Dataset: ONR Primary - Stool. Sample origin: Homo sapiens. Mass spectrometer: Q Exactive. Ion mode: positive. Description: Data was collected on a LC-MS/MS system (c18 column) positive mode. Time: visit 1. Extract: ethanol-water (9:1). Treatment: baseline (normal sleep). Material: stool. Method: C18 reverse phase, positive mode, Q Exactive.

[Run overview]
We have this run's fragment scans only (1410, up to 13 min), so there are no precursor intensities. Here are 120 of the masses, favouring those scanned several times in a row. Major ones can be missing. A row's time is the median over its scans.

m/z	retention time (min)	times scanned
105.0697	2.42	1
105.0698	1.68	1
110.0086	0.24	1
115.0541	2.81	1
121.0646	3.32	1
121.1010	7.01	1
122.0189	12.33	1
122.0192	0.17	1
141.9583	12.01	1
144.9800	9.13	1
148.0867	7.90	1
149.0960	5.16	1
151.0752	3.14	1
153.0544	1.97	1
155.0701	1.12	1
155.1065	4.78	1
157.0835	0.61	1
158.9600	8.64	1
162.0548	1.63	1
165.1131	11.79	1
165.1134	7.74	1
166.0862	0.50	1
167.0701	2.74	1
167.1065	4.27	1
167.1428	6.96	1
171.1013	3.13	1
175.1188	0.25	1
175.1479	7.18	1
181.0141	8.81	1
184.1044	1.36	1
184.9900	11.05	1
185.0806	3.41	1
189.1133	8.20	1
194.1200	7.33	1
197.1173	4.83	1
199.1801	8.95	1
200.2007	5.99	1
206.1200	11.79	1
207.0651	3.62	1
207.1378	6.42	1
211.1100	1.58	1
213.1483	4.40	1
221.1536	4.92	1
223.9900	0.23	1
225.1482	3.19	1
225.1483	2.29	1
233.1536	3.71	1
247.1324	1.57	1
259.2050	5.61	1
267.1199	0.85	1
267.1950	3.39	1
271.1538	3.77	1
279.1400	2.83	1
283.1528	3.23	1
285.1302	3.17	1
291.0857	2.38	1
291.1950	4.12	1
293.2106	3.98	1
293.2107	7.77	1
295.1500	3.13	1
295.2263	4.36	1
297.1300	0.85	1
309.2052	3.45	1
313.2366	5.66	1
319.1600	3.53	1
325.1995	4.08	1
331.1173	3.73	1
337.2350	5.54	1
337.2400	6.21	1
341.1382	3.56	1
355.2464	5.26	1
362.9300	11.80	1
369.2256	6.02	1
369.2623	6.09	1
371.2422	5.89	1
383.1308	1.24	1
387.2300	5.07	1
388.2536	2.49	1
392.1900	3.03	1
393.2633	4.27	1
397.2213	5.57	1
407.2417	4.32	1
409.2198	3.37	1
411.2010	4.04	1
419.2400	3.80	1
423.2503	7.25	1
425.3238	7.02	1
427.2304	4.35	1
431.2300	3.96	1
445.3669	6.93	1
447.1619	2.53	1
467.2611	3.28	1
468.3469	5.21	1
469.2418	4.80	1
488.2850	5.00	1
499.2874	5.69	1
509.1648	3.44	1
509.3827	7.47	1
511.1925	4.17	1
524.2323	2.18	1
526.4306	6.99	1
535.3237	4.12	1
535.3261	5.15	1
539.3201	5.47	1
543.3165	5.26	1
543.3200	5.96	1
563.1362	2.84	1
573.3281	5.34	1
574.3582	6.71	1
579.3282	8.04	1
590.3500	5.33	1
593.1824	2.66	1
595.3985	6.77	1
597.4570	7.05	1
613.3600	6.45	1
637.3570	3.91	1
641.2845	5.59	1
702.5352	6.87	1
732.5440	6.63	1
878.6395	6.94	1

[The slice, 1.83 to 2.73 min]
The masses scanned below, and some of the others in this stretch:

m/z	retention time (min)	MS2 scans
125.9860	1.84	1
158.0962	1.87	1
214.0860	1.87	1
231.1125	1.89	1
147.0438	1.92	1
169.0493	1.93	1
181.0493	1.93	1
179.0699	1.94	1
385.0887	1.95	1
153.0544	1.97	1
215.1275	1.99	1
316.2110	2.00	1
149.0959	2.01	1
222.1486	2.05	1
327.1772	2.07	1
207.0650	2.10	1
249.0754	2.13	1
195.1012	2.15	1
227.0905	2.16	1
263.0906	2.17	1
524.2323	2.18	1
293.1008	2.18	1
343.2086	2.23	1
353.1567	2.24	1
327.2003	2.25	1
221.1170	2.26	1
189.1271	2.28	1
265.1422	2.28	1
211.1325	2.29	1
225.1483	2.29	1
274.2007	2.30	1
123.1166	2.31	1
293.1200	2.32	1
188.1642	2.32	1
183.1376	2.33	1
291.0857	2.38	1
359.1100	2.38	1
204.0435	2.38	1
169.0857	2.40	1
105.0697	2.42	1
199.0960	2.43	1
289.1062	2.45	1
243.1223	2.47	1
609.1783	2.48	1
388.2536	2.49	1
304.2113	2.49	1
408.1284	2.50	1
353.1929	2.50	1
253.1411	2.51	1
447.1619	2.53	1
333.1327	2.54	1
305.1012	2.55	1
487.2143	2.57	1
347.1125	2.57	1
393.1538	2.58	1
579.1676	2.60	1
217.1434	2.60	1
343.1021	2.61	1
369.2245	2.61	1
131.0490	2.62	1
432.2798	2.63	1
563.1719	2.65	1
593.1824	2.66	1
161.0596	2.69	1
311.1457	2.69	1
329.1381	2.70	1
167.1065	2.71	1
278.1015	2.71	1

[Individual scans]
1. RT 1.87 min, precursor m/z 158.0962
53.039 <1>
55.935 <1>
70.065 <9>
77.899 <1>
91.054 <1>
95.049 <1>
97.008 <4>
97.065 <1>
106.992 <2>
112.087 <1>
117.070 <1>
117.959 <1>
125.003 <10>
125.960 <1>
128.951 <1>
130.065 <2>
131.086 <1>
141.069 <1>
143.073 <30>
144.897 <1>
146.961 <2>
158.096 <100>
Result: The ion is C11H12N+. Possibly formed in the source. Confidence 0.95.
Assigned peaks:
  m/z 53.039 C4H5+
  m/z 70.065 C4H8N+ (loss of C7H4)
  m/z 117.070 C9H9+ (loss of C2H3N)
  m/z 130.065 C9H8N+ (loss of C2H4)
  m/z 131.086 C10H11+ (loss of HCN)
  m/z 143.073 C10H9N+•
  m/z 158.096 C11H12N+ (precursor)

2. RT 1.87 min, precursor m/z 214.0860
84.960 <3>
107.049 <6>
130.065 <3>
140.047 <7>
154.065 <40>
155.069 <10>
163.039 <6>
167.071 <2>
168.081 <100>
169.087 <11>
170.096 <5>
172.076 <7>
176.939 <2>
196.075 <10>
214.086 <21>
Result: Likely formula C13H11NO2 ([M+H]+, ion C13H12NO2+). Confidence 0.92.
Ranked candidates for C13H11NO2 [M+H]+:
  7% 5-(1H-indol-3-yl)penta-2,4-dienoic acid, O=C(O)C=CC=Cc1c[nH]c2ccccc12
  5% 2-(3H-pyrrolo[1,2-a]indol-3-yl)acetic acid, O=C(O)CC1C=Cn2c1cc1ccccc12
  88% none of these
Assigned peaks:
  m/z 107.049 C7H7O+
  m/z 154.065 C11H8N+ (loss of C2H4O2)
  m/z 168.081 C12H10N+ (loss of CH2O2)
  m/z 170.096 C12H12N+ (loss of CO2)
  m/z 172.076 C11H10NO+ (loss of C2H2O)
  m/z 196.075 C13H10NO+ (loss of H2O)
  m/z 214.086 C13H12NO2+ (precursor)

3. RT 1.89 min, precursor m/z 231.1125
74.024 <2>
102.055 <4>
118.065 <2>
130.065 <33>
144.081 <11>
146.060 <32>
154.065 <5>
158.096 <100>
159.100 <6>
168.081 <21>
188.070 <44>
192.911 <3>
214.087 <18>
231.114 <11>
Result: Putatively Tetrahydroharman-3-carboxylic acid (C13H14N2O2, [M+H]+): CC1NC(C(=O)O)Cc2c1[nH]c1ccccc21.
Assigned peaks:
  m/z 74.024 C2H4NO2+
  m/z 102.055 C4H8NO2+
  m/z 118.065 C8H8N+
  m/z 130.065 C9H8N+ indolylmethyl (quinolinium)
  m/z 144.081 C10H10N+ (loss of C3H5NO2)
  m/z 146.060 C9H8NO+ (loss of C4H7NO)
  m/z 154.065 C11H8N+ (loss of C2H7NO2)
  m/z 158.096 C11H12N+ (loss of C2H3NO2)
  m/z 168.081 C12H10N+ (loss of CH5NO2)
  m/z 188.070 C11H10NO2+ (loss of C2H5N)
  m/z 214.087 C13H12NO2+ (loss of NH3)
  m/z 231.114 C13H15N2O2+ (precursor)

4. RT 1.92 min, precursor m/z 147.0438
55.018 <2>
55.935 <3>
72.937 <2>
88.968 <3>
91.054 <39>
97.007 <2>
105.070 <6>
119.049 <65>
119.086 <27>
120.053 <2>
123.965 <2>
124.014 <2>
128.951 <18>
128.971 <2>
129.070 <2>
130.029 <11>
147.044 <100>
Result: The ion is C9H7O2+. Possibly formed in the source. Confidence 0.97.
Assigned peaks:
  m/z 91.054 C7H7+ (loss of C2O2)
  m/z 119.049 C8H7O+ (loss of CO)
  m/z 147.044 C9H7O2+ (precursor)

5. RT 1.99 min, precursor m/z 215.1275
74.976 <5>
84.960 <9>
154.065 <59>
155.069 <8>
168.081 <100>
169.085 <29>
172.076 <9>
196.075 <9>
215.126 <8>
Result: Tentative composition C11H19O4+. Another ion of the same compound would help confirm this. Much of the strong signal is not assigned to this ion.

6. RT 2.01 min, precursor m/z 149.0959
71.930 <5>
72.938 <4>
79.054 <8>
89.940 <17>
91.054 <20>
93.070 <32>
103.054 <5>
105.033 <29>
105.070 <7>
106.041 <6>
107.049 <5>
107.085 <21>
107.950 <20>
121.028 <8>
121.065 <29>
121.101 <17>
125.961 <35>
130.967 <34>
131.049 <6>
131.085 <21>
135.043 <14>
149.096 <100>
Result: The ion is C10H13O+. Confidence 0.96.
Assigned peaks:
  m/z 79.054 C6H7+ (loss of C4H6O)
  m/z 91.054 C7H7+ (loss of C3H6O)
  m/z 93.070 C7H9+ (loss of C3H4O)
  m/z 103.054 C8H7+ (loss of C2H6O)
  m/z 105.033 C7H5O+ (loss of C3H8)
  m/z 105.070 C8H9+ (loss of C2H4O)
  m/z 106.041 C7H6O+•
  m/z 107.049 C7H7O+ (loss of C3H6)
  m/z 107.085 C8H11+ (loss of C2H2O)
  m/z 121.065 C8H9O+ (loss of C2H4)
  m/z 121.101 C9H13+ (loss of CO)
  m/z 131.085 C10H11+ (loss of H2O)
  m/z 149.096 C10H13O+ (precursor)

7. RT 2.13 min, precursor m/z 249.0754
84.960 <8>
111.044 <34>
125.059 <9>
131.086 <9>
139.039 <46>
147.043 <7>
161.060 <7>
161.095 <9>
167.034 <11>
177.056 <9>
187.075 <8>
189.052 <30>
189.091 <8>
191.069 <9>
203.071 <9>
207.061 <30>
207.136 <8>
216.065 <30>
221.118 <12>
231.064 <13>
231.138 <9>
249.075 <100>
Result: The ion is C13H13O5+. Confidence 0.99.
Ranked candidates:
  15% xanthocerin, CC1=CC(=O)OC2Cc3c(O)cc(O)cc3OC12 as [M+H]+
  8% 6,7-dihydroxy-5-methyl-2-(2-oxopropyl)chromen-4-one, CC(=O)Cc1cc(=O)c2c(C)c(O)c(O)cc2o1 as [M+H]+
  6% Fuzhuanin B, CC1(O)CC(=O)OC2Cc3c(O)cc(O)cc3OC21 as [M+H-H2O]+
  71% none of these
Assigned peaks:
  m/z 111.044 C6H7O2+
  m/z 125.059 C7H9O2+
  m/z 131.086 C10H11+
  m/z 139.039 C7H7O3+
  m/z 147.043 C9H7O2+
  m/z 161.060 C10H9O2+ (loss of C3H4O3)
  m/z 161.095 C11H13O+ (loss of C2O4)
  m/z 167.034 C8H7O4+ (loss of C5H6O)
  m/z 187.075 C12H11O2+ (loss of CH2O3)
  m/z 191.069 C11H11O3+ (loss of C2H2O2)
  m/z 203.071 C12H11O3+ (loss of CH2O2)
  m/z 249.075 C13H13O5+ (precursor)

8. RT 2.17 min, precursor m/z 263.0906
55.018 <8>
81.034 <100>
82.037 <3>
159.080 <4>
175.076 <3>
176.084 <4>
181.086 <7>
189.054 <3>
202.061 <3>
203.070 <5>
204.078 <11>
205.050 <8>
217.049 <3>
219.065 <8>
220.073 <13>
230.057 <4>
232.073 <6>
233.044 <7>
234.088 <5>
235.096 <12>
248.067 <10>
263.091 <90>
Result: The ion is C14H15O5+. Confidence 0.99.
Assigned peaks:
  m/z 55.018 C3H3O+
  m/z 81.034 C5H5O+
  m/z 181.086 C10H13O3+ (loss of C4H2O2)
  m/z 203.070 C12H11O3+ (loss of C2H4O2)
  m/z 204.078 C12H12O3+•
  m/z 205.050 C11H9O4+ (loss of C3H6O)
  m/z 219.065 C12H11O4+ (loss of C2H4O)
  m/z 220.073 C12H12O4+•
  m/z 233.044 C12H9O5+ (loss of C2H6)
  m/z 235.096 C13H15O4+ (loss of CO)
  m/z 263.091 C14H15O5+ (precursor)

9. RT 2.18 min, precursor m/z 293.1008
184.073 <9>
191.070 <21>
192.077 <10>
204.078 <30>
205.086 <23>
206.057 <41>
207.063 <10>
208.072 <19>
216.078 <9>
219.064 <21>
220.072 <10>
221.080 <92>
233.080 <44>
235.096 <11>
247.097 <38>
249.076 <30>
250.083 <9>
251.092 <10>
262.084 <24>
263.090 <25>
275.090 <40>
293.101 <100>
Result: Level 4: C15H16O6 | [M+H]+.
Assigned peaks:
  m/z 191.070 C11H11O3+
  m/z 192.077 C11H12O3+•
  m/z 204.078 C12H12O3+•
  m/z 205.086 C12H13O3+ (loss of C3H4O3)
  m/z 206.057 C11H10O4+•
  m/z 208.072 C11H12O4+•
  m/z 219.064 C12H11O4+ (loss of C3H6O2)
  m/z 220.072 C12H12O4+•
  m/z 221.080 C12H13O4+ (loss of C3H4O2)
  m/z 233.080 C13H13O4+ (loss of C2H4O2)
  m/z 235.096 C13H15O4+ (loss of C2H2O2)
  m/z 247.097 C14H15O4+ (loss of CH2O2)
  m/z 249.076 C13H13O5+ (loss of C2H4O)
  m/z 251.092 C13H15O5+ (loss of C2H2O)
  m/z 262.084 C14H14O5+•
  m/z 293.101 C15H17O6+ (precursor)

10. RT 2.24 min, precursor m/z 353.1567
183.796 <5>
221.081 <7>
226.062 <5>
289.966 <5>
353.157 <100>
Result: Tentative composition C16H26NaO7+.

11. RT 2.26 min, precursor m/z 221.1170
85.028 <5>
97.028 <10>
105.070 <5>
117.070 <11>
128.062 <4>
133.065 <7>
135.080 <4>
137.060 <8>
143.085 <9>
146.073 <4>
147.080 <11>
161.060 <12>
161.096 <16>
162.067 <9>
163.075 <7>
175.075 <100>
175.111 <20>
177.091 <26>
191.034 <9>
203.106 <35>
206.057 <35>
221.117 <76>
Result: Likely formula C13H16O3 ([M+H]+, ion C13H17O3+). Confidence 0.80.
Ranked candidates for C13H16O3 [M+H]+:
  14% 3-(7-methoxy-2-methyl-1-benzofuran-5-yl)propan-1-ol, COc1cc(CCCO)cc2cc(C)oc12
  86% none of these
Assigned peaks:
  m/z 85.028 C4H5O2+
  m/z 97.028 C5H5O2+
  m/z 105.070 C8H9+
  m/z 117.070 C9H9+
  m/z 133.065 C9H9O+ (loss of C4H8O2)
  m/z 135.080 C9H11O+ (loss of C4H6O2)
  m/z 137.060 C8H9O2+ (loss of C5H8O)
  m/z 143.085 C11H11+ (loss of C2H6O3)
  m/z 147.080 C10H11O+ (loss of C3H6O2)
  m/z 161.060 C10H9O2+ (loss of C3H8O)
  m/z 161.096 C11H13O+ (loss of C2H4O2)
  m/z 163.075 C10H11O2+ (loss of C3H6O)
  m/z 175.075 C11H11O2+ (loss of C2H6O)
  m/z 175.111 C12H15O+ (loss of CH2O2)
  m/z 177.091 C11H13O2+ (loss of C2H4O)
  m/z 203.106 C13H15O2+ (loss of H2O)
  m/z 221.117 C13H17O3+ (precursor)

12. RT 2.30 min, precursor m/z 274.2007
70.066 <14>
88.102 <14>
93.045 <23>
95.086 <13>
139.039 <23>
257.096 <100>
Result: Tentative composition C14H28NO4+. Another ion of the same compound would help confirm this. Much of the strong signal is not assigned to this ion.

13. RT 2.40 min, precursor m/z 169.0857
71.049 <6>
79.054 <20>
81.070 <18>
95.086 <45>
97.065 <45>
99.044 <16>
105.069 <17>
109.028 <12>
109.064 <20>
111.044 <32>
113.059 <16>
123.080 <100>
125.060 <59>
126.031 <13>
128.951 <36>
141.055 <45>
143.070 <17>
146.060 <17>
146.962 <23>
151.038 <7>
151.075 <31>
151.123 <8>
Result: The ion is C9H13O3+. Confidence 0.99.
Assigned peaks:
  m/z 71.049 C4H7O+ (loss of C5H6O2)
  m/z 79.054 C6H7+ (loss of C3H6O3)
  m/z 81.070 C6H9+ (loss of C3H4O3)
  m/z 95.086 C7H11+ (loss of C2H2O3)
  m/z 97.065 C6H9O+ (loss of C3H4O2)
  m/z 99.044 C5H7O2+ (loss of C4H6O)
  m/z 105.069 C8H9+ (loss of CH2O2 + H2O)
  m/z 109.028 C6H5O2+ (loss of C3H8O)
  m/z 109.064 C7H9O+ (loss of C2H4O2)
  m/z 111.044 C6H7O2+ (loss of C3H6O)
  m/z 113.059 C6H9O2+ (loss of C3H4O)
  m/z 123.080 C8H11O+ (loss of CH2O2)
  m/z 125.060 C7H9O2+ (loss of C2H4O)
  m/z 126.031 C6H6O3+•
  m/z 141.055 C7H9O3+ (loss of C2H4)
  m/z 143.070 C7H11O3+ (loss of C2H2)
  m/z 151.075 C9H11O2+ (loss of H2O)

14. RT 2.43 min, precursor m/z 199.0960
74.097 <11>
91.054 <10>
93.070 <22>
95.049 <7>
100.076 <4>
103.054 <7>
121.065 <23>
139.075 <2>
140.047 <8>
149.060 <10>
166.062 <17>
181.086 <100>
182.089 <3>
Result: Likely formula C10H14O4 ([M+H]+, ion C10H15O4+). Confidence 0.99.
Assigned peaks:
  m/z 91.054 C7H7+
  m/z 93.070 C7H9+
  m/z 95.049 C6H7O+
  m/z 103.054 C8H7+
  m/z 121.065 C8H9O+ (loss of C2H6O3)
  m/z 149.060 C9H9O2+
  m/z 166.062 C9H10O3+•
  m/z 181.086 C10H13O3+ (loss of H2O)

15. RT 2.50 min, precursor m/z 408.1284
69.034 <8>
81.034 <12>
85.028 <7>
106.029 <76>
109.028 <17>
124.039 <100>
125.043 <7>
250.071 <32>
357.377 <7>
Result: Likely formula C19H21NO9 ([M+H]+, ion C19H22NO9+). Confidence 0.97. Class: Organooxygen compounds.
Ranked candidates for C19H21NO9 [M+H]+:
  10% COc1cc(O)ccc1OC1OC(COC(=O)c2cccnc2)C(O)C(O)C1O (in silico)
  4% COc1cc(OC2OC(COC(=O)c3cccnc3)C(O)C(O)C2O)ccc1O (in silico)
  86% none of these
Assigned peaks:
  m/z 69.034 C4H5O+
  m/z 81.034 C5H5O+
  m/z 85.028 C4H5O2+
  m/z 106.029 C6H4NO+
  m/z 109.028 C6H5O2+
  m/z 124.039 C6H6NO2+
  m/z 250.071 C12H12NO5+

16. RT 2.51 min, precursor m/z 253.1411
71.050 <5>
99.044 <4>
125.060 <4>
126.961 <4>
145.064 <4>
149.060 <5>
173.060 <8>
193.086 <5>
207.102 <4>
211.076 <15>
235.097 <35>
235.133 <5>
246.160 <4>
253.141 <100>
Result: By mass alone: 99.044 C5H7O2+, 71.050 C4H7O+. No formula scored well. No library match.

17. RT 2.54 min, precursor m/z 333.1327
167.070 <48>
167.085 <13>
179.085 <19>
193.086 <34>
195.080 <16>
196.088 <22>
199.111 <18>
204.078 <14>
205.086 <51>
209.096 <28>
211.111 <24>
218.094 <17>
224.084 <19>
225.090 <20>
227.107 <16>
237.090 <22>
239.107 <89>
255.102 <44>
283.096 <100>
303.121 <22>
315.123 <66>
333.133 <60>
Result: Likely formula C18H20O6 ([M+H]+, ion C18H21O6+). Confidence 0.75.
Assigned peaks:
  m/z 167.070 C9H11O3+
  m/z 167.085 C13H11+
  m/z 179.085 C14H11+
  m/z 193.086 C11H13O3+
  m/z 195.080 C14H11O+
  m/z 196.088 C14H12O+•
  m/z 199.111 C14H15O+
  m/z 204.078 C12H12O3+•
  m/z 205.086 C12H13O3+
  m/z 209.096 C15H13O+
  m/z 211.111 C15H15O+
  m/z 218.094 C13H14O3+•
  m/z 224.084 C15H12O2+•
  m/z 225.090 C15H13O2+
  m/z 227.107 C15H15O2+
  m/z 237.090 C16H13O2+
  m/z 239.107 C16H15O2+ (loss of C2H6O4)
  m/z 255.102 C16H15O3+ (loss of C2H6O3)
  m/z 283.096 C17H15O4+
  m/z 315.123 C18H19O5+ (loss of H2O)
  m/z 333.133 C18H21O6+ (precursor)

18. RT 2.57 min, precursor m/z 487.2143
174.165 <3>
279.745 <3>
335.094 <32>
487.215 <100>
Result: The ion is C21H36NaO11+. Confidence 0.91.
Assigned peaks:
  m/z 335.094 C11H20NaO10+
  m/z 487.215 C21H36NaO11+ (precursor)

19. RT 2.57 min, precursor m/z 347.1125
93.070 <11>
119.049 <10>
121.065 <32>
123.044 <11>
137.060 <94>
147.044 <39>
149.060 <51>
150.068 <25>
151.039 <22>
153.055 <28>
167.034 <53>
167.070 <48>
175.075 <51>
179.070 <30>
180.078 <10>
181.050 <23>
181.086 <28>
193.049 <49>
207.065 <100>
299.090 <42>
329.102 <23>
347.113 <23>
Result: The ion is C18H19O7+. Confidence 1.00.
Ranked candidates for C18H20O8 [M+H-H2O]+:
  10% guaiacylglycerol-beta-vanillic acid ether, COc1cc(C(O)C(CO)Oc2ccc(C(=O)O)cc2OC)ccc1O
  90% none of these
Assigned peaks:
  m/z 93.070 C7H9+
  m/z 119.049 C8H7O+
  m/z 121.065 C8H9O+
  m/z 123.044 C7H7O2+
  m/z 137.060 C8H9O2+
  m/z 147.044 C9H7O2+
  m/z 149.060 C9H9O2+
  m/z 150.068 C9H10O2+•
  m/z 151.039 C8H7O3+
  m/z 153.055 C8H9O3+
  m/z 167.034 C8H7O4+
  m/z 167.070 C9H11O3+
  m/z 175.075 C11H11O2+
  m/z 179.070 C10H11O3+
  m/z 180.078 C10H12O3+•
  m/z 181.050 C9H9O4+
  m/z 181.086 C10H13O3+
  m/z 193.049 C10H9O4+
  m/z 207.065 C11H11O4+
  m/z 329.102 C18H17O6+ (loss of H2O)
  m/z 347.113 C18H19O7+ (precursor)

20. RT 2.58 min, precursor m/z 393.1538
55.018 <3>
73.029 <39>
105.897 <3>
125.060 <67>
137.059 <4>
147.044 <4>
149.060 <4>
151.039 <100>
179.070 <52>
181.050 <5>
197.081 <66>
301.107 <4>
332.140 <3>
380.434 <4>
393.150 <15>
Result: The ion is C20H25O8+. Confidence 1.00. Class: Organooxygen compounds.
Assigned peaks:
  m/z 73.029 C3H5O2+
  m/z 125.060 C7H9O2+
  m/z 137.059 C8H9O2+
  m/z 147.044 C9H7O2+
  m/z 149.060 C9H9O2+
  m/z 151.039 C8H7O3+
  m/z 179.070 C10H11O3+
  m/z 181.050 C9H9O4+
  m/z 197.081 C10H13O4+
  m/z 393.150 C20H25O8+ (precursor)

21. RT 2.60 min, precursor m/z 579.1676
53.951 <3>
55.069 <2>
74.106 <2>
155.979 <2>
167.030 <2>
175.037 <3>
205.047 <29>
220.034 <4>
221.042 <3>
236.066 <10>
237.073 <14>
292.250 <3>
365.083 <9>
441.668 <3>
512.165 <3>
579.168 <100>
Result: Likely formula C25H32O14 ([M+Na]+, ion C25H32NaO14+). Confidence 0.96. Class: Tannins.
Ranked candidates for C25H32O14 [M+Na]+:
  15% COc1cc(C(O)C(O)CO)ccc1OC1OC(COC(=O)c2cc(OC)c(O)c(OC)c2)C(O)C(O)C1O (in silico)
  3% COc1cc(C(=O)OCC2OC(Oc3c(OC)cc(C(O)CO)cc3OC)C(O)C(O)C2O)cc(OC)c1O (in silico)
  82% none of these
Assigned peaks:
  m/z 175.037 C8H8NaO3+
  m/z 205.047 C9H10NaO4+
  m/z 220.034 C9H9NaO5+•
  m/z 221.042 C9H10NaO5+
  m/z 236.066 C10H13NaO5+•
  m/z 237.073 C10H14NaO5+
  m/z 365.083 C15H18NaO9+
  m/z 579.168 C25H32NaO14+ (precursor)

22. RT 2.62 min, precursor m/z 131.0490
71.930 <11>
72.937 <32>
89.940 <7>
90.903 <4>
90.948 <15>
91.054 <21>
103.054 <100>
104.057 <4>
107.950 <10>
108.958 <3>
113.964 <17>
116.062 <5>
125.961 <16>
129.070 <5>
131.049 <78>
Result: The ion is C9H7O+. Confidence 1.00. Class: Cinnamic acids and derivatives.
Assigned peaks:
  m/z 103.054 C8H7+ (loss of CO)
  m/z 131.049 C9H7O+ (precursor)

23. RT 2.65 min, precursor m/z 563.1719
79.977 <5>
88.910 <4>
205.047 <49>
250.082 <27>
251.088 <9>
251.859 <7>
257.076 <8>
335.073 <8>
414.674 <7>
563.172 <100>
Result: Likely formula C25H32O13 ([M+Na]+, ion C25H32NaO13+). Confidence 0.95.
Assigned peaks:
  m/z 205.047 C9H10NaO4+
  m/z 250.082 C11H15NaO5+•
  m/z 251.088 C11H16NaO5+
  m/z 335.073 C14H16NaO8+
  m/z 563.172 C25H32NaO13+ (precursor)

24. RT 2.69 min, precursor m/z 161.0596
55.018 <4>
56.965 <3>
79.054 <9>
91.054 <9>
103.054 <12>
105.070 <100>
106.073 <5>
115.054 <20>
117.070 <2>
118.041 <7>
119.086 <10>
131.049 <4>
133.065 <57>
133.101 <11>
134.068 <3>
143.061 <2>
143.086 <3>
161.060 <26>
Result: The ion is C10H9O2+. Possibly formed in the source. Confidence 1.00.
Assigned peaks:
  m/z 55.018 C3H3O+
  m/z 79.054 C6H7+ (loss of C4H2O2)
  m/z 91.054 C7H7+ (loss of C3H2O2)
  m/z 103.054 C8H7+ (loss of C2H2O2)
  m/z 105.070 C8H9+ (loss of C2O2)
  m/z 115.054 C9H7+ (loss of CH2O2)
  m/z 133.065 C9H9O+ (loss of CO)
  m/z 161.060 C10H9O2+ (precursor)

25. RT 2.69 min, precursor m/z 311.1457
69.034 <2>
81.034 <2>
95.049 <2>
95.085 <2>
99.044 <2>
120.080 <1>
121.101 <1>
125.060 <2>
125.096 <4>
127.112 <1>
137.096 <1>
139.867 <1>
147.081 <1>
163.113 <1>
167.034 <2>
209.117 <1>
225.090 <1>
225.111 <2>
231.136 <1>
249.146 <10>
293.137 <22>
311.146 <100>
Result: Likely formula C14H24O6 ([M+Na]+, ion C14H24NaO6+). Confidence 0.98.
Ranked candidates for C14H24O6 [M+Na]+:
  16% 3,10-dihydroxy-4,9-dimethyldodec-6-enedioic acid, CC(CC=CCC(C)C(O)CC(=O)O)C(O)CC(=O)O
  3% CC(O)CCCCC=CC(O)C(O)C1OC(=O)CC1O (in silico)
  81% none of these
Assigned peaks:
  m/z 69.034 C4H5O+
  m/z 81.034 C5H5O+
  m/z 95.049 C6H7O+
  m/z 95.085 C7H11+
  m/z 99.044 C5H7O2+
  m/z 121.101 C9H13+
  m/z 125.060 C7H9O2+
  m/z 125.096 C8H13O+
  m/z 127.112 C8H15O+
  m/z 137.096 C9H13O+
  m/z 147.081 C10H11O+
  m/z 167.034 C8H7O4+
  m/z 209.117 C12H17O3+
  m/z 225.111 C10H18NaO4+ (loss of C4H6O2)
  m/z 231.136 C13H20NaO2+ (loss of CH4O4)
  m/z 249.146 C13H22NaO3+ (loss of CH2O3)
  m/z 293.137 C14H22NaO5+ (loss of H2O)
  m/z 311.146 C14H24NaO6+ (precursor)

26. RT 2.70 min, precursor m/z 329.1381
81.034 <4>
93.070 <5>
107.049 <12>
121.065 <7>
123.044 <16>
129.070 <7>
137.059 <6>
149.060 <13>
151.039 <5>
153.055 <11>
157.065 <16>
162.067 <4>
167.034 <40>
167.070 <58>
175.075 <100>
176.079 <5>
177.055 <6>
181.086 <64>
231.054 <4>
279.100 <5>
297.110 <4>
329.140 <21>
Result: The ion is C19H21O5+. Confidence 0.97.
Assigned peaks:
  m/z 81.034 C5H5O+
  m/z 93.070 C7H9+
  m/z 107.049 C7H7O+
  m/z 121.065 C8H9O+
  m/z 123.044 C7H7O2+
  m/z 129.070 C10H9+
  m/z 137.059 C8H9O2+
  m/z 149.060 C9H9O2+
  m/z 151.039 C8H7O3+
  m/z 153.055 C8H9O3+
  m/z 157.065 C11H9O+
  m/z 167.034 C8H7O4+
  m/z 167.070 C9H11O3+
  m/z 175.075 C11H11O2+
  m/z 177.055 C10H9O3+
  m/z 181.086 C10H13O3+
  m/z 329.140 C19H21O5+ (precursor)

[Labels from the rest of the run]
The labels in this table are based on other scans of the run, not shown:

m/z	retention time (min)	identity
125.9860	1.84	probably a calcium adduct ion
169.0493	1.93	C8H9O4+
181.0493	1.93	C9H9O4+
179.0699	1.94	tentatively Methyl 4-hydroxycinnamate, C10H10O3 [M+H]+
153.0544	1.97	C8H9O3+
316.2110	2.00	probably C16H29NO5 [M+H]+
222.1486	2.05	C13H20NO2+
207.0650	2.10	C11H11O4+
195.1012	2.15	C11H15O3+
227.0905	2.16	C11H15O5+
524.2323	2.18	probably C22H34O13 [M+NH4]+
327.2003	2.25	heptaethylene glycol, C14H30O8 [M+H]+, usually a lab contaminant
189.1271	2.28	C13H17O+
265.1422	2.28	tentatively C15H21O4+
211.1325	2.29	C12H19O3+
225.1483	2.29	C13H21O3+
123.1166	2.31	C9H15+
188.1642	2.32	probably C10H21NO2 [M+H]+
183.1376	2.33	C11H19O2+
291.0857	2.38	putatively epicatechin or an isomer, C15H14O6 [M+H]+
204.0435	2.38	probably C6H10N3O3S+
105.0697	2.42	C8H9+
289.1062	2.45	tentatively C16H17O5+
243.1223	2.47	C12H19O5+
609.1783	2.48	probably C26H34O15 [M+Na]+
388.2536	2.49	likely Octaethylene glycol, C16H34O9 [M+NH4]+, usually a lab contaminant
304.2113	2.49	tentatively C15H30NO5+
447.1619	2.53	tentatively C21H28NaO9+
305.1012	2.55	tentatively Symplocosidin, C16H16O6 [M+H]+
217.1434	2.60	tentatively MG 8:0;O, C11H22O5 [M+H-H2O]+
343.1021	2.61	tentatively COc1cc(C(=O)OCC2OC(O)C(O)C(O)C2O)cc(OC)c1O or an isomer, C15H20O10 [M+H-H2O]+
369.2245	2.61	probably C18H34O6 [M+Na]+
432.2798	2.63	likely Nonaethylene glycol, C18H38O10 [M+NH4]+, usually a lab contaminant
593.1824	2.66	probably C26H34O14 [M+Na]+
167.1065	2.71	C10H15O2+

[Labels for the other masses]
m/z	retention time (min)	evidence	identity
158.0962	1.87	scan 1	C11H12N+
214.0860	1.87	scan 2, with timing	probably [M+H-NH3]+ of the molecule that gives 231.1125 (putatively Tetrahydroharman-3-carboxylic acid)
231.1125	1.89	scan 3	putatively Tetrahydroharman-3-carboxylic acid, C13H14N2O2 [M+H]+
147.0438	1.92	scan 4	C9H7O2+
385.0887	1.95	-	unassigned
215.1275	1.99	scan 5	tentatively C11H19O4+ (the spectrum may be mixed)
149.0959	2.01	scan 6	C10H13O+
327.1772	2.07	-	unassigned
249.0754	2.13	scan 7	C13H13O5+
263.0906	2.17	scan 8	C14H15O5+
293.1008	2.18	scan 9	probably C15H16O6 [M+H]+
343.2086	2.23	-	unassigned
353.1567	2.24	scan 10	tentatively C16H26NaO7+
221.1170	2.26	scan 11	probably C13H16O3 [M+H]+
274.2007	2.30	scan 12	tentatively C14H28NO4+ (the spectrum may be mixed)
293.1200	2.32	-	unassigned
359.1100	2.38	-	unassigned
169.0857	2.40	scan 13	C9H13O3+
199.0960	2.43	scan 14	probably C10H14O4 [M+H]+
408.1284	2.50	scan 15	probably C19H21NO9 [M+H]+
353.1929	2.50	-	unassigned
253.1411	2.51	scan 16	unassigned
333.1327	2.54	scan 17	probably C18H20O6 [M+H]+
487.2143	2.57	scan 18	C21H36NaO11+
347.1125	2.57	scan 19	C18H19O7+
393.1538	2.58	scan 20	C20H25O8+
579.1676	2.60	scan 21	probably C25H32O14 [M+Na]+
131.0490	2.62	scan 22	C9H7O+
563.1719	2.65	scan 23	probably C25H32O13 [M+Na]+
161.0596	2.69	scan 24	C10H9O2+
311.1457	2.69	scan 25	probably C14H24O6 [M+Na]+
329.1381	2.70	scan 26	C19H21O5+
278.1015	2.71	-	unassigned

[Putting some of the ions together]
- At 1.89 min, 2 masses probably come from one molecule, putatively Tetrahydroharman-3-carboxylic acid (C13H14N2O2): 231.1125 [M+H]+ and 214.0860 [M+H-NH3]+.